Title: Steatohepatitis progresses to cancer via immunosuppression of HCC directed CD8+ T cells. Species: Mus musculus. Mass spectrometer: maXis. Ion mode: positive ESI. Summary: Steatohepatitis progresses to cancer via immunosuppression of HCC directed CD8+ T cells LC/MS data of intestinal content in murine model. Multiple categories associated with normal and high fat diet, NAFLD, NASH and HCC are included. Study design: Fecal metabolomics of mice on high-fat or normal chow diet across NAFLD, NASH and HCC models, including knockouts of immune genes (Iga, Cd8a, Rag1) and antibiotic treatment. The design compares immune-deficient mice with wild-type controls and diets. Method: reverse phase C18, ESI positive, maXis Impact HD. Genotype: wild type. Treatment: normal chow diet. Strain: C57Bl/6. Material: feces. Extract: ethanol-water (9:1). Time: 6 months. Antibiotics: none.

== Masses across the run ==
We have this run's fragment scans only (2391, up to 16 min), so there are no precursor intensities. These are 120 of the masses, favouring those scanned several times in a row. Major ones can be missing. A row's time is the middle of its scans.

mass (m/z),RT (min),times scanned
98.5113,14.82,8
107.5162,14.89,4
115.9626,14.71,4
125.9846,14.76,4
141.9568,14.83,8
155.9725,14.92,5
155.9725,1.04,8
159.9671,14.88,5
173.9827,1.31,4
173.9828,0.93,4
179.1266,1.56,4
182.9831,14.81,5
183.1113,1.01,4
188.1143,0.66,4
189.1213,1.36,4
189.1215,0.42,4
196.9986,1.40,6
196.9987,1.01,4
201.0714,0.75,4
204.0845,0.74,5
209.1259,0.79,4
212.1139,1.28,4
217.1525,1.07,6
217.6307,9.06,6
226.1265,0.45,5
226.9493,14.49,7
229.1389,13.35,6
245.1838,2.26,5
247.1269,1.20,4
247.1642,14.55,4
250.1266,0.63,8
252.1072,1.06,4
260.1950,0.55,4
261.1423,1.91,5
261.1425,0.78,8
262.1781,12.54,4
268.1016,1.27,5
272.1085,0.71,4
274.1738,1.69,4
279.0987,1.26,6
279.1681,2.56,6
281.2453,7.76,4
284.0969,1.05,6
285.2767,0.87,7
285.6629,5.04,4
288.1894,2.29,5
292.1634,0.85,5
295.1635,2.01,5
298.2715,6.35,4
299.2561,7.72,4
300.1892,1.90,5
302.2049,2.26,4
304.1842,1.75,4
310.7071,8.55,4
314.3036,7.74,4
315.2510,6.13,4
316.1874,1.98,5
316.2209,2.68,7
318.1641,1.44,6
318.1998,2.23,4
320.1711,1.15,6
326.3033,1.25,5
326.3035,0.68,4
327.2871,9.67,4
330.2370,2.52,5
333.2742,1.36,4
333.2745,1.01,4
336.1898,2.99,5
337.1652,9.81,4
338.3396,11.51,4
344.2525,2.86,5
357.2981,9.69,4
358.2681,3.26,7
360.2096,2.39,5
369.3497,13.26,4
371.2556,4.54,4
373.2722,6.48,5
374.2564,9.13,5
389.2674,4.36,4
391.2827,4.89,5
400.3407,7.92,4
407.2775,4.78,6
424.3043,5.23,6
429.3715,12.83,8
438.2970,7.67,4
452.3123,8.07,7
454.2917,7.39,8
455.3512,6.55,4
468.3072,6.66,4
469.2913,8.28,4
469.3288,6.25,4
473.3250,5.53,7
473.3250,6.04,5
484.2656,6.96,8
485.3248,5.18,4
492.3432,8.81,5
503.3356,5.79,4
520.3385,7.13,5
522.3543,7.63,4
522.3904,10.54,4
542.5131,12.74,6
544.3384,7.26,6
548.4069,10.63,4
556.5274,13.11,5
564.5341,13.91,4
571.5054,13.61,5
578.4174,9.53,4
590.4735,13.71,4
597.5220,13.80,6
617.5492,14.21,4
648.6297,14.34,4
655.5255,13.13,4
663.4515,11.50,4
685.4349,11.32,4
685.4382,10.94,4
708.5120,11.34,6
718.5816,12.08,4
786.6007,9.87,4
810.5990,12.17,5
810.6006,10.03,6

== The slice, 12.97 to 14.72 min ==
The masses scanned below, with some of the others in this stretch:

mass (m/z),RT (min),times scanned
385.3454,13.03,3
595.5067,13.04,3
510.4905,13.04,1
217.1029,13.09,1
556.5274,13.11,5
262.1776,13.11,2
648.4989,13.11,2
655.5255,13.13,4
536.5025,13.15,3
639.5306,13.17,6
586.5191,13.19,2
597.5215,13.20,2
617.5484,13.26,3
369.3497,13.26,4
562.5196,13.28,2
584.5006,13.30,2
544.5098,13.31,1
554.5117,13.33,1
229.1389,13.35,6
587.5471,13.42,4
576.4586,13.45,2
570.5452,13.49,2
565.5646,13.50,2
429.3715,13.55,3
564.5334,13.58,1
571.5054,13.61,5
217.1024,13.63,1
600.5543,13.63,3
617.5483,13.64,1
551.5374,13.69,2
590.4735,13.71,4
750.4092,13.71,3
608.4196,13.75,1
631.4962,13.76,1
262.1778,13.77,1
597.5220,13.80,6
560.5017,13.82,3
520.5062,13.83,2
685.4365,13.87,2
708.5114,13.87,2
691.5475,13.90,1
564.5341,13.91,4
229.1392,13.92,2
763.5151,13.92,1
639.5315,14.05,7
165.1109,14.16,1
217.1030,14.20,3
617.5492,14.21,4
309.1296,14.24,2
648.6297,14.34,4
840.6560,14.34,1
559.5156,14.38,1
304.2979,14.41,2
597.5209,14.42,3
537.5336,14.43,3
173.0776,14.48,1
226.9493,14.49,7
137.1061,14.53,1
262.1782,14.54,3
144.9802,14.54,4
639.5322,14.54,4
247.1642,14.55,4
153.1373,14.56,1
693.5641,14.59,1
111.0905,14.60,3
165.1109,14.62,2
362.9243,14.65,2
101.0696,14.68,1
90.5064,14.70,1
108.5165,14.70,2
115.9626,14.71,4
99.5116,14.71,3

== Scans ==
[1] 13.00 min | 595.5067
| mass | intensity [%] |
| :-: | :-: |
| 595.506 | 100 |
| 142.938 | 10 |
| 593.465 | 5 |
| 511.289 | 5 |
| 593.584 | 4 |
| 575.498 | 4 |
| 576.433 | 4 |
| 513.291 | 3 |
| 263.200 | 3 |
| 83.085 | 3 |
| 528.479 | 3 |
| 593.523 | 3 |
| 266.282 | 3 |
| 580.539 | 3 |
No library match. Formula: undetermined. Mass differences fit HF to 575.498. By mass alone: 83.085 C6H11+.

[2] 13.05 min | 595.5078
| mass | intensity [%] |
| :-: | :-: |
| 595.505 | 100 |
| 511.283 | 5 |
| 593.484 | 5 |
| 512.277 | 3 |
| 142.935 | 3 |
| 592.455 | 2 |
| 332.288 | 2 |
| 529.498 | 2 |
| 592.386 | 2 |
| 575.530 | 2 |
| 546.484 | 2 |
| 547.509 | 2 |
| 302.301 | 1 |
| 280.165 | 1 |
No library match. Formula: undetermined.

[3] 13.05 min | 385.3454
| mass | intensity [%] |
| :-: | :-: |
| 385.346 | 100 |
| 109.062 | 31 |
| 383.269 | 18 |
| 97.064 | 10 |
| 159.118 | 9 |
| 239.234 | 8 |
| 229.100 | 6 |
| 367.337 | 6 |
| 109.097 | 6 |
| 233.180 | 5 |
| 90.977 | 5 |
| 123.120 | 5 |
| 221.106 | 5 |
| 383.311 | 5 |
Best ion formula, uncertain: C27H45O+.

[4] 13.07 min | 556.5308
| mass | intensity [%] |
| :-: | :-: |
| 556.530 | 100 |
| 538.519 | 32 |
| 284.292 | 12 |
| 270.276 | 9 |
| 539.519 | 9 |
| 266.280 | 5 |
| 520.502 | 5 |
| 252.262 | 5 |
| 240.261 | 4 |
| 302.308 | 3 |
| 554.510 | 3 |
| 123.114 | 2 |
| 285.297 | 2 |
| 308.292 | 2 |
Probably Cer 34:0;O3, C34H69NO4, as [M+H]+.
Peaks:
  123.114: C9H15+
  266.280: C18H36N+
  270.276: C17H36NO+
  284.292: C18H38NO+
  520.502: C34H66NO2+ (2 H2O lost)
  538.519: C34H68NO3+ (H2O lost)
  556.530: C34H70NO4+ (precursor)

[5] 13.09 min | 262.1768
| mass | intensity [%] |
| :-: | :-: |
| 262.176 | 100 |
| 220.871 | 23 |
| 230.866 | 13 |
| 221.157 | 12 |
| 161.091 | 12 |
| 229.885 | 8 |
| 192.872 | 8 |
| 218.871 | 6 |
Best ion formula, uncertain: C16H24NO2+. This scan alone may not settle the call.

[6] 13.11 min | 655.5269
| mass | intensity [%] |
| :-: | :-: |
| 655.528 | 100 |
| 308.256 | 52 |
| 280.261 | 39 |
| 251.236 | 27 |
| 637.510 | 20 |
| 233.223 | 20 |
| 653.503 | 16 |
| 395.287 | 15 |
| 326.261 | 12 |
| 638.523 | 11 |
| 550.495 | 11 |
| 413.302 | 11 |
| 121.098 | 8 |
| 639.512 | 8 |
Ion C37H71N2O7+, likely [M+H]+ of C37H70N2O7; structure open.
Peaks:
  233.223: C17H29+
  251.236: C17H31O+
  280.261: C18H34NO+
  308.256: C19H34NO2+
  395.287: C22H39N2O4+
  413.302: C22H41N2O5+
  637.510: C37H69N2O6+ (H2O lost)
  655.528: C37H71N2O7+ (precursor)
Ranked candidates for C37H70N2O7 [M+H]+:
  CC(C)CCCCCCCCCCCC(=O)OC(CCCCCCCCCCCC(C)C)CC(=O)NCC(=O)NC(CO)C(=O)O, p=0.23
  NAGlySer 15:0/17:0, CCCCCCCCCCCCCCC(=O)OC(CCCCCCCC)CCCCCCCC(=O)NCC(=O)NC(CO)C(=O)O, p=0.21
  CCCCCCCCCCCCCCCCCCCCC(=O)OC(CCCC)CCCCCC(=O)NCC(=O)NC(CO)C(=O)O, p=0.07
  CCCC(C)CCCCCCCCCC(CC(=O)NCC(=O)NC(CO)C(=O)O)OC(=O)CCCCCCCCCCCC(C)C, p=0.06
  none of these, p=0.43

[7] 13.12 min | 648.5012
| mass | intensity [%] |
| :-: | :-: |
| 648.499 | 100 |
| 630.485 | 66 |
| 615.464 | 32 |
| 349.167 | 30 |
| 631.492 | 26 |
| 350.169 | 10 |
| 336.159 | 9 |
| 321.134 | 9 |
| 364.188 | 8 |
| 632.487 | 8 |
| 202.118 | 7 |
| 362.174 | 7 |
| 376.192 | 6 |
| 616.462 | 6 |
Best ion formula, uncertain: C42H66NO4+.
Peaks:
  336.159: C21H22NO3+
  364.188: C23H26NO3+
  616.462: C41H62NO3+ (CH4O lost)
  630.485: C42H64NO3+ (H2O lost)
  648.499: C42H66NO4+ (precursor)

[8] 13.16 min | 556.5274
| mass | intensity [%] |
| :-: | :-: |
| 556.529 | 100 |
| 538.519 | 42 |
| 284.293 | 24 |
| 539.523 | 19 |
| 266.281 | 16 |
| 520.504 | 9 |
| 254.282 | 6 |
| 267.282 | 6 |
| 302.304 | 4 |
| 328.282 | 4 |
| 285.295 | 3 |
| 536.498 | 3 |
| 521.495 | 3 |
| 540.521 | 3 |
Probably Cer 34:0;O3, C34H69NO4, as [M+H]+.
Peaks:
  254.282: C17H36N+
  266.281: C18H36N+
  284.293: C18H38NO+
  302.304: C18H40NO2+
  328.282: C19H38NO3+
  520.504: C34H66NO2+ (2 H2O lost)
  538.519: C34H68NO3+ (H2O lost)
  556.529: C34H70NO4+ (precursor)

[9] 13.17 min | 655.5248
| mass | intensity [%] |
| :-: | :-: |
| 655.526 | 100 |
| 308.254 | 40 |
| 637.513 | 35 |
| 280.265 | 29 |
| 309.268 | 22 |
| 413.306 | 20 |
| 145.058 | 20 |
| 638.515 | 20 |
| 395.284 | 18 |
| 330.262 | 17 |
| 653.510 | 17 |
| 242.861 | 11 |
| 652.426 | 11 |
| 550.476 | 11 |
[M+H]+ of C37H70N2O7; a weak lead is NAGlySer 15:0/17:0, CCCCCCCCCCCCCCC(=O)OC(CCCCCCCC)CCCCCCCC(=O)NCC(=O)NC(CO)C(=O)O or something close to it.
Peaks:
  145.058: C5H9N2O3+
  308.254: C19H34NO2+
  330.262: C18H36NO4+
  550.476: C34H64NO4+
  637.513: C37H69N2O6+ (H2O lost)
  655.526: C37H71N2O7+ (precursor)
Ranked candidates for C37H70N2O7 [M+H]+:
  NAGlySer 15:0/17:0, CCCCCCCCCCCCCCC(=O)OC(CCCCCCCC)CCCCCCCC(=O)NCC(=O)NC(CO)C(=O)O, p=0.22
  CC(C)CCCCCCCCCCCC(=O)OC(CCCCCCCCCCCC(C)C)CC(=O)NCC(=O)NC(CO)C(=O)O, p=0.19
  none of these, p=0.59

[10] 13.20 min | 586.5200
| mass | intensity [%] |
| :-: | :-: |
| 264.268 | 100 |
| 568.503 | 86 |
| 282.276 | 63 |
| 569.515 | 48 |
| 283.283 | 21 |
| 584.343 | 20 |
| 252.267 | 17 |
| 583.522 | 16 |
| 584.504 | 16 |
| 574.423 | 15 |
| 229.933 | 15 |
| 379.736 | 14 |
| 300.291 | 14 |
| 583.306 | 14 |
Ion C38H68NO3+, likely [M+H]+ of C38H67NO3; structure open.
Peaks:
  252.267: C17H34N+
  264.268: C18H34N+
  282.276: C18H36NO+
  568.503: C38H66NO2+ (H2O lost)

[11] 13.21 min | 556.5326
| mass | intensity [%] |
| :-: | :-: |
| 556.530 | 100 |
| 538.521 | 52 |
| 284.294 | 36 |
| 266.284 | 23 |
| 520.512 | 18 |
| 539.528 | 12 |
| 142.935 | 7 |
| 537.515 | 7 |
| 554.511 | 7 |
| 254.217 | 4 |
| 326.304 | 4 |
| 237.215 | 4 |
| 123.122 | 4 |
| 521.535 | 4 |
Tentatively the lipid Cer 34:0;O3 (C34H69NO4, [M+H]+). This scan alone may not settle the call.
Peaks:
  266.284: C18H36N+
  284.294: C18H38NO+
  326.304: C20H40NO2+
  538.521: C34H68NO3+ (H2O lost)
  556.530: C34H70NO4+ (precursor)

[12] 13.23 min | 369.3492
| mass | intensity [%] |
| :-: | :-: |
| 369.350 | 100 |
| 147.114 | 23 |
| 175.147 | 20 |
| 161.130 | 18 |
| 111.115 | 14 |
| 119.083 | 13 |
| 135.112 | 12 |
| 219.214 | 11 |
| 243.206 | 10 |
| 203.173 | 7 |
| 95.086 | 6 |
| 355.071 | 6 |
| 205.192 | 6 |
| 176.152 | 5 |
Best ion formula, uncertain: C27H45+.

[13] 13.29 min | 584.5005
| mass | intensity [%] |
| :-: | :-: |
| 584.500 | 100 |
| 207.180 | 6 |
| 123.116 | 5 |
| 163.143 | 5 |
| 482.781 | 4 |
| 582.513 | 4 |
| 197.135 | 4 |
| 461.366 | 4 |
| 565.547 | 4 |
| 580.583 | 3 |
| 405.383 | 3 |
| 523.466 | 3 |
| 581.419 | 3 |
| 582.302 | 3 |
Composition C36H67NNaO3+; not identified further. This ion alone may not settle the call.

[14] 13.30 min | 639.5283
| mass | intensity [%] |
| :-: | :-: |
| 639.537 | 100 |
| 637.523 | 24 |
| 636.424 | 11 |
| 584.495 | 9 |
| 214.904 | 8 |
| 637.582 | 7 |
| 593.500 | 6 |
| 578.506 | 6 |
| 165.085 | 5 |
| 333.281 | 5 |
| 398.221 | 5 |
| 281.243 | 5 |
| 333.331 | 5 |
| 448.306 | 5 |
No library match. Formula: undetermined.

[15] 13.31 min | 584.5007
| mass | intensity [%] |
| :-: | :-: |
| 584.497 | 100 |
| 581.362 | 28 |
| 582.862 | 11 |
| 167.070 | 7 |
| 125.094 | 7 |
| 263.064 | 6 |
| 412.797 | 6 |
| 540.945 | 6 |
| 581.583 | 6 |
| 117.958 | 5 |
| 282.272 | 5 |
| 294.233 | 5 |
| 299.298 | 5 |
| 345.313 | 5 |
Composition C36H67NNaO3+; not identified further. This ion alone may not settle the call.

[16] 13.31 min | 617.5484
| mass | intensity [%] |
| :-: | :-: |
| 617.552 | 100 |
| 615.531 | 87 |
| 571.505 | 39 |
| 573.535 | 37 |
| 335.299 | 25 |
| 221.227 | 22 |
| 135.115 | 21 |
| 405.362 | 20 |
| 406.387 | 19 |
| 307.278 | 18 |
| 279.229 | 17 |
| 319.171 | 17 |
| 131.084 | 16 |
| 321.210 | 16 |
Best ion formula, uncertain: C40H73O4+.

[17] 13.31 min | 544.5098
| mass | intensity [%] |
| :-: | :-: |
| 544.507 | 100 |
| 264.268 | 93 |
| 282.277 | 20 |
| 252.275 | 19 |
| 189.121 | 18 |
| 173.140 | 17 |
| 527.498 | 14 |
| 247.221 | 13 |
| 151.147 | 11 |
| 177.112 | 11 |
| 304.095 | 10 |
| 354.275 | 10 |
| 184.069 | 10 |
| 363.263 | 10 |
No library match. Tentative formulas, best first: C36H66NO2+, score 0.26.

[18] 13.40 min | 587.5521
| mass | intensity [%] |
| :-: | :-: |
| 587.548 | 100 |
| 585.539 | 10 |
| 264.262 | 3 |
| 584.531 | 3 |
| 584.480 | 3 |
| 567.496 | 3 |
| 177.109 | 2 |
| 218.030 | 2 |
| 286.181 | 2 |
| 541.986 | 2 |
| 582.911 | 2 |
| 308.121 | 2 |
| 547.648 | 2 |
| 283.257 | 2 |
Best ion formula, uncertain: C36H72N2NaO2+. This ion alone may not settle the call.

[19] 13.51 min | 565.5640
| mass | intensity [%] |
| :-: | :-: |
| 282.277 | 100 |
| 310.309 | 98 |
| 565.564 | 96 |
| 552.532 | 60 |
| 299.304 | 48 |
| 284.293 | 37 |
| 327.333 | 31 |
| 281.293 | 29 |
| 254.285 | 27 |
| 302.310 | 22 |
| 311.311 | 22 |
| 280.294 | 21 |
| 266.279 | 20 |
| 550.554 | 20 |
[M+H]+ of C36H72N2O2; a weak lead is N-[2-(hexadecanoylamino)ethyl]octadecanamide, CCCCCCCCCCCCCCCCCC(=O)NCCNC(=O)CCCCCCCCCCCCCCC or something close to it. This scan alone may not settle the call.
Peaks:
  254.285: C17H36N+
  281.293: C18H37N2+
  282.277: C18H36NO+
  284.293: C18H38NO+
  299.304: C18H39N2O+
  310.309: C20H40NO+
  327.333: C20H43N2O+
  565.564: C36H73N2O2+ (precursor)

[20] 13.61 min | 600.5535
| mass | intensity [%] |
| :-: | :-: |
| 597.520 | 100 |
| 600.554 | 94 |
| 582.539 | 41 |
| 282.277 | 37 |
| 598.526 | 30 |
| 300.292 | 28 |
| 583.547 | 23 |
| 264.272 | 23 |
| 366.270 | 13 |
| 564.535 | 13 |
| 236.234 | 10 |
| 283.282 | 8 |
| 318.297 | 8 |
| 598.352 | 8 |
Best ion formula, uncertain: C36H74NO5+.

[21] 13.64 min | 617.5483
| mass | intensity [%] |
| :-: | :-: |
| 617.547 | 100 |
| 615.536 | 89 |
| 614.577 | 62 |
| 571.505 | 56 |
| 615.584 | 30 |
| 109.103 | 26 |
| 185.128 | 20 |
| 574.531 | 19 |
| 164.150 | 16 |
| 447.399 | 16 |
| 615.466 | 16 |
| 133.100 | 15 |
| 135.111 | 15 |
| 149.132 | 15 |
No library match. Formula: undetermined. Mass differences fit C2H6O to 571.505. By mass alone: 149.132 C11H17+.

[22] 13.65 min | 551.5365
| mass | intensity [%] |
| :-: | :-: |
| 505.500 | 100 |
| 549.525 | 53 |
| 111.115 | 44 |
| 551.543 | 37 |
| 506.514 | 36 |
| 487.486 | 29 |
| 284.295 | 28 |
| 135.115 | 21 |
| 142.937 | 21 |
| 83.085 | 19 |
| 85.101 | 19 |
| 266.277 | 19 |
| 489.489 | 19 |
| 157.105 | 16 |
Best ion formula, uncertain: C36H71O3+. This ion alone may not settle the call.

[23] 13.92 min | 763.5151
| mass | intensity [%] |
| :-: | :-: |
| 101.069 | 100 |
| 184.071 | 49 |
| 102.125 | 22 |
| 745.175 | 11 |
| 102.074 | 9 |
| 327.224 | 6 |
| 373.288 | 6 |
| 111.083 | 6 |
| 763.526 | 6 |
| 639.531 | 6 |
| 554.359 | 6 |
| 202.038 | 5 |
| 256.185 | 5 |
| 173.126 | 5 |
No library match. Formula: undetermined. By mass alone: 102.125 C6H16N+, 101.069 C4H9N2O+.

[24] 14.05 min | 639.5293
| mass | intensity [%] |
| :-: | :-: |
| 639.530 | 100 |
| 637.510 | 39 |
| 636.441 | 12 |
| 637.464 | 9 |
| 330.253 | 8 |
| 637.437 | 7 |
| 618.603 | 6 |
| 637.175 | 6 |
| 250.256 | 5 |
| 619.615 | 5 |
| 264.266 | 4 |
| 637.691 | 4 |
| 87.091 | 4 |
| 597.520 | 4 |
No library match. Formula: undetermined. By mass alone: 87.091 C4H11N2+.

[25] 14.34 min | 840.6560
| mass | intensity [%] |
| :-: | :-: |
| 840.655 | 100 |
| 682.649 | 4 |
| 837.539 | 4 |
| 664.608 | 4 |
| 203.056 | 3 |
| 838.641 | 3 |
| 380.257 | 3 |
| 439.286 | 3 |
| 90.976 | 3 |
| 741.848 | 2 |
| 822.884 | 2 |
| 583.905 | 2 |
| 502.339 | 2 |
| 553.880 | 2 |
Tentatively the lipid HexCer 42:3;O4 (C48H89NO10, [M+H]+). This scan alone may not settle the call.
Peaks:
  502.339: C26H48NO8+
  682.649: C46H84NO2+
  840.655: C48H90NO10+ (precursor)

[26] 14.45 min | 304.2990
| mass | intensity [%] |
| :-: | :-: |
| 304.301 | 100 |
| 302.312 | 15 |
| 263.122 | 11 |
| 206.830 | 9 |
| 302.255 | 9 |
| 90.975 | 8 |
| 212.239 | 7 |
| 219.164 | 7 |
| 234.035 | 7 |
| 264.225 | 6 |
Best ion formula, uncertain: C21H38N+.

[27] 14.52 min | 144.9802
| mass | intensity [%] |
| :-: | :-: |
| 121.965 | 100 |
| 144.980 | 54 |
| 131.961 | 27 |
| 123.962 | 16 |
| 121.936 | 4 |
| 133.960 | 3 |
Likely inorganic or metal-containing ion.

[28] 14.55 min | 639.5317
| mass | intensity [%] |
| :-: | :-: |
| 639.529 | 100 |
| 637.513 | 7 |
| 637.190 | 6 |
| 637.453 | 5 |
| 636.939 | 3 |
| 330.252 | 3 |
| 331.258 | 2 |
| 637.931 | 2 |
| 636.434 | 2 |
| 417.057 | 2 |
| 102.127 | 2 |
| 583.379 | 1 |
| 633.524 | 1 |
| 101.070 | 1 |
Best ion formula, uncertain: C40H72NaO4+. This ion alone may not settle the call.

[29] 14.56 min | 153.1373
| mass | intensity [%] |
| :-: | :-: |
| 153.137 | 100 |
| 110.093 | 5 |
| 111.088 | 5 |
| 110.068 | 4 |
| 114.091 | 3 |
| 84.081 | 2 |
Best ion formula, uncertain: C9H17N2+.

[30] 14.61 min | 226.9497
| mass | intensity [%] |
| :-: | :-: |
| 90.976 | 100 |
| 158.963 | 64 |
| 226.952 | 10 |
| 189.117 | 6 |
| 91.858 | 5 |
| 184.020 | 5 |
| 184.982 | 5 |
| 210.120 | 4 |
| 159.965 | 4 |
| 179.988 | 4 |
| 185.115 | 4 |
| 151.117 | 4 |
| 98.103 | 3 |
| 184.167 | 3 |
Likely salt cluster ion.

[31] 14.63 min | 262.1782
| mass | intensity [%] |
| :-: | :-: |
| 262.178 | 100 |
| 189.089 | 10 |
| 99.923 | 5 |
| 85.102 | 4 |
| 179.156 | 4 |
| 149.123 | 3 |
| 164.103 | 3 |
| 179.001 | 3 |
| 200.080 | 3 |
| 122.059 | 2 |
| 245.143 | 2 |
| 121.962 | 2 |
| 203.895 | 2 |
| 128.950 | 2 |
Best ion formula, uncertain: C16H24NO2+. This scan alone may not settle the call.

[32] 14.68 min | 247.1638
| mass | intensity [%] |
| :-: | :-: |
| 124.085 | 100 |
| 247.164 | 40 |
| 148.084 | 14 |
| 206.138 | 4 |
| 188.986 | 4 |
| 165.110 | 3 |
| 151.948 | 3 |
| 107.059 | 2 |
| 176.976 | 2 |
Composition C12H19N6+; not identified further. This scan alone may not settle the call.
Peaks:
  124.085: C6H10N3+
  148.084: C8H10N3+ (C4H9N3 lost)
  206.138: C10H16N5+ (C2H3N lost)
  247.164: C12H19N6+ (precursor)

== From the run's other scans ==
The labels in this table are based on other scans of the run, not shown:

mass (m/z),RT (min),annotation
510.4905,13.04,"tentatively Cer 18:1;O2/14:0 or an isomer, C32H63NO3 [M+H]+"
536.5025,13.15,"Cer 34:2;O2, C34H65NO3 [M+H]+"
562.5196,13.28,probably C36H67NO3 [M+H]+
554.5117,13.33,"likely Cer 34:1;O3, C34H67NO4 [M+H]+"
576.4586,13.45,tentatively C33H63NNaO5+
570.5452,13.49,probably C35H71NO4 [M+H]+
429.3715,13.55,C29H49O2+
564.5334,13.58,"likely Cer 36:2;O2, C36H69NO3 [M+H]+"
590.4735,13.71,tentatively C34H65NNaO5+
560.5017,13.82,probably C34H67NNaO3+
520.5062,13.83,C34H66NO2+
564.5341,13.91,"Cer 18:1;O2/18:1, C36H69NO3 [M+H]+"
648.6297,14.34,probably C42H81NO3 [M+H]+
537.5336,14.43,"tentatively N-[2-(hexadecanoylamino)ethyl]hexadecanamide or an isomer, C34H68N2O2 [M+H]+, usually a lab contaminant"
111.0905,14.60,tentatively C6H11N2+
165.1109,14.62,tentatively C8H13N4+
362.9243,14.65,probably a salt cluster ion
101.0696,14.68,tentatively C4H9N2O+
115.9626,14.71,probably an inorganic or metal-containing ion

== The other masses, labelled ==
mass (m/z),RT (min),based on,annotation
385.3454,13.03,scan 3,tentatively C27H45O+
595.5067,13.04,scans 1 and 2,no label
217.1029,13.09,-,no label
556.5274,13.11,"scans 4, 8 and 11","likely Cer 34:0;O3, C34H69NO4 [M+H]+"
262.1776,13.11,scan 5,tentatively C16H24NO2+
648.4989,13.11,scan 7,tentatively C42H66NO4+
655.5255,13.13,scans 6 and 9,"tentatively NAGlySer 15:0/17:0 or an isomer, C37H70N2O7 [M+H]+"
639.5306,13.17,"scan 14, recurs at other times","no label (perhaps background, or a peak's tail)"
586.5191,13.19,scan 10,probably C38H67NO3 [M+H]+
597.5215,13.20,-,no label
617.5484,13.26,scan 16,tentatively C40H73O4+
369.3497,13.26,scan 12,tentatively C27H45+
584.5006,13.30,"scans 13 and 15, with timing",probably [M+Na]+ of the molecule that gives 562.5196 (C36H67NO3)
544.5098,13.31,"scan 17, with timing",probably [M+H-H2O]+ of the molecule that gives 562.5196 (C36H67NO3)
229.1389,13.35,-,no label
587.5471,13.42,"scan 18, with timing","probably [M+Na]+ of the molecule that gives 565.5646 (tentatively N-[2-(hexadecanoylamino)ethyl]octadecanamide or an isomer), usually a lab contaminant"
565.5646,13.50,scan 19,"tentatively N-[2-(hexadecanoylamino)ethyl]octadecanamide or an isomer, C36H72N2O2 [M+H]+, usually a lab contaminant"
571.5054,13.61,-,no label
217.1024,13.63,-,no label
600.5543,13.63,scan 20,tentatively C36H74NO5+
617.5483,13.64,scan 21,no label
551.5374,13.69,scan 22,tentatively C36H71O3+
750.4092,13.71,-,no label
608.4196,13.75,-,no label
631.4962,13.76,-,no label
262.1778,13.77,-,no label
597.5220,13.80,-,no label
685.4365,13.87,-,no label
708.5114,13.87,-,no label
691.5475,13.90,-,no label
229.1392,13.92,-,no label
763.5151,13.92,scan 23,no label
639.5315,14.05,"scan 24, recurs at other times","no label (perhaps background, or a peak's tail)"
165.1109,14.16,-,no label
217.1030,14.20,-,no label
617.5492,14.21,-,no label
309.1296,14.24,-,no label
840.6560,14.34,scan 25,"tentatively HexCer 42:3;O4, C48H89NO10 [M+H]+"
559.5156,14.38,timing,"probably [M+Na]+ of the molecule that gives 537.5336 (tentatively N-[2-(hexadecanoylamino)ethyl]hexadecanamide or an isomer), usually a lab contaminant"
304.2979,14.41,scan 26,tentatively C21H38N+
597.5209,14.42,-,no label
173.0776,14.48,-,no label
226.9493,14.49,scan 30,probably a salt cluster ion
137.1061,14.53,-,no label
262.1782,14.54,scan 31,tentatively C16H24NO2+
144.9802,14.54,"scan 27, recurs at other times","probably an inorganic or metal-containing ion (perhaps background, or a peak's tail)"
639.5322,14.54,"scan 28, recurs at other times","tentatively C40H72NaO4+ (perhaps background, or a peak's tail)"
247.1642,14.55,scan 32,probably C12H19N6+
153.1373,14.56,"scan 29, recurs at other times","tentatively C9H17N2+ (perhaps background, or a peak's tail)"
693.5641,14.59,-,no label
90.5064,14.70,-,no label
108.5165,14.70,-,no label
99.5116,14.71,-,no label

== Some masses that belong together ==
- At 13.28 min, 3 masses probably come from one molecule, C36H67NO3: 562.5196 [M+H]+, 584.5006 [M+Na]+ and 544.5098 [M+H-H2O]+.
- At 13.50 min, 2 masses probably come from one molecule, tentatively N-[2-(hexadecanoylamino)ethyl]octadecanamide or an isomer (C36H72N2O2), usually a lab contaminant: 565.5646 [M+H]+ and 587.5471 [M+Na]+.
- At 14.43 min, 2 masses probably come from one molecule, tentatively N-[2-(hexadecanoylamino)ethyl]hexadecanamide or an isomer (C34H68N2O2), usually a lab contaminant: 537.5336 [M+H]+ and 559.5156 [M+Na]+.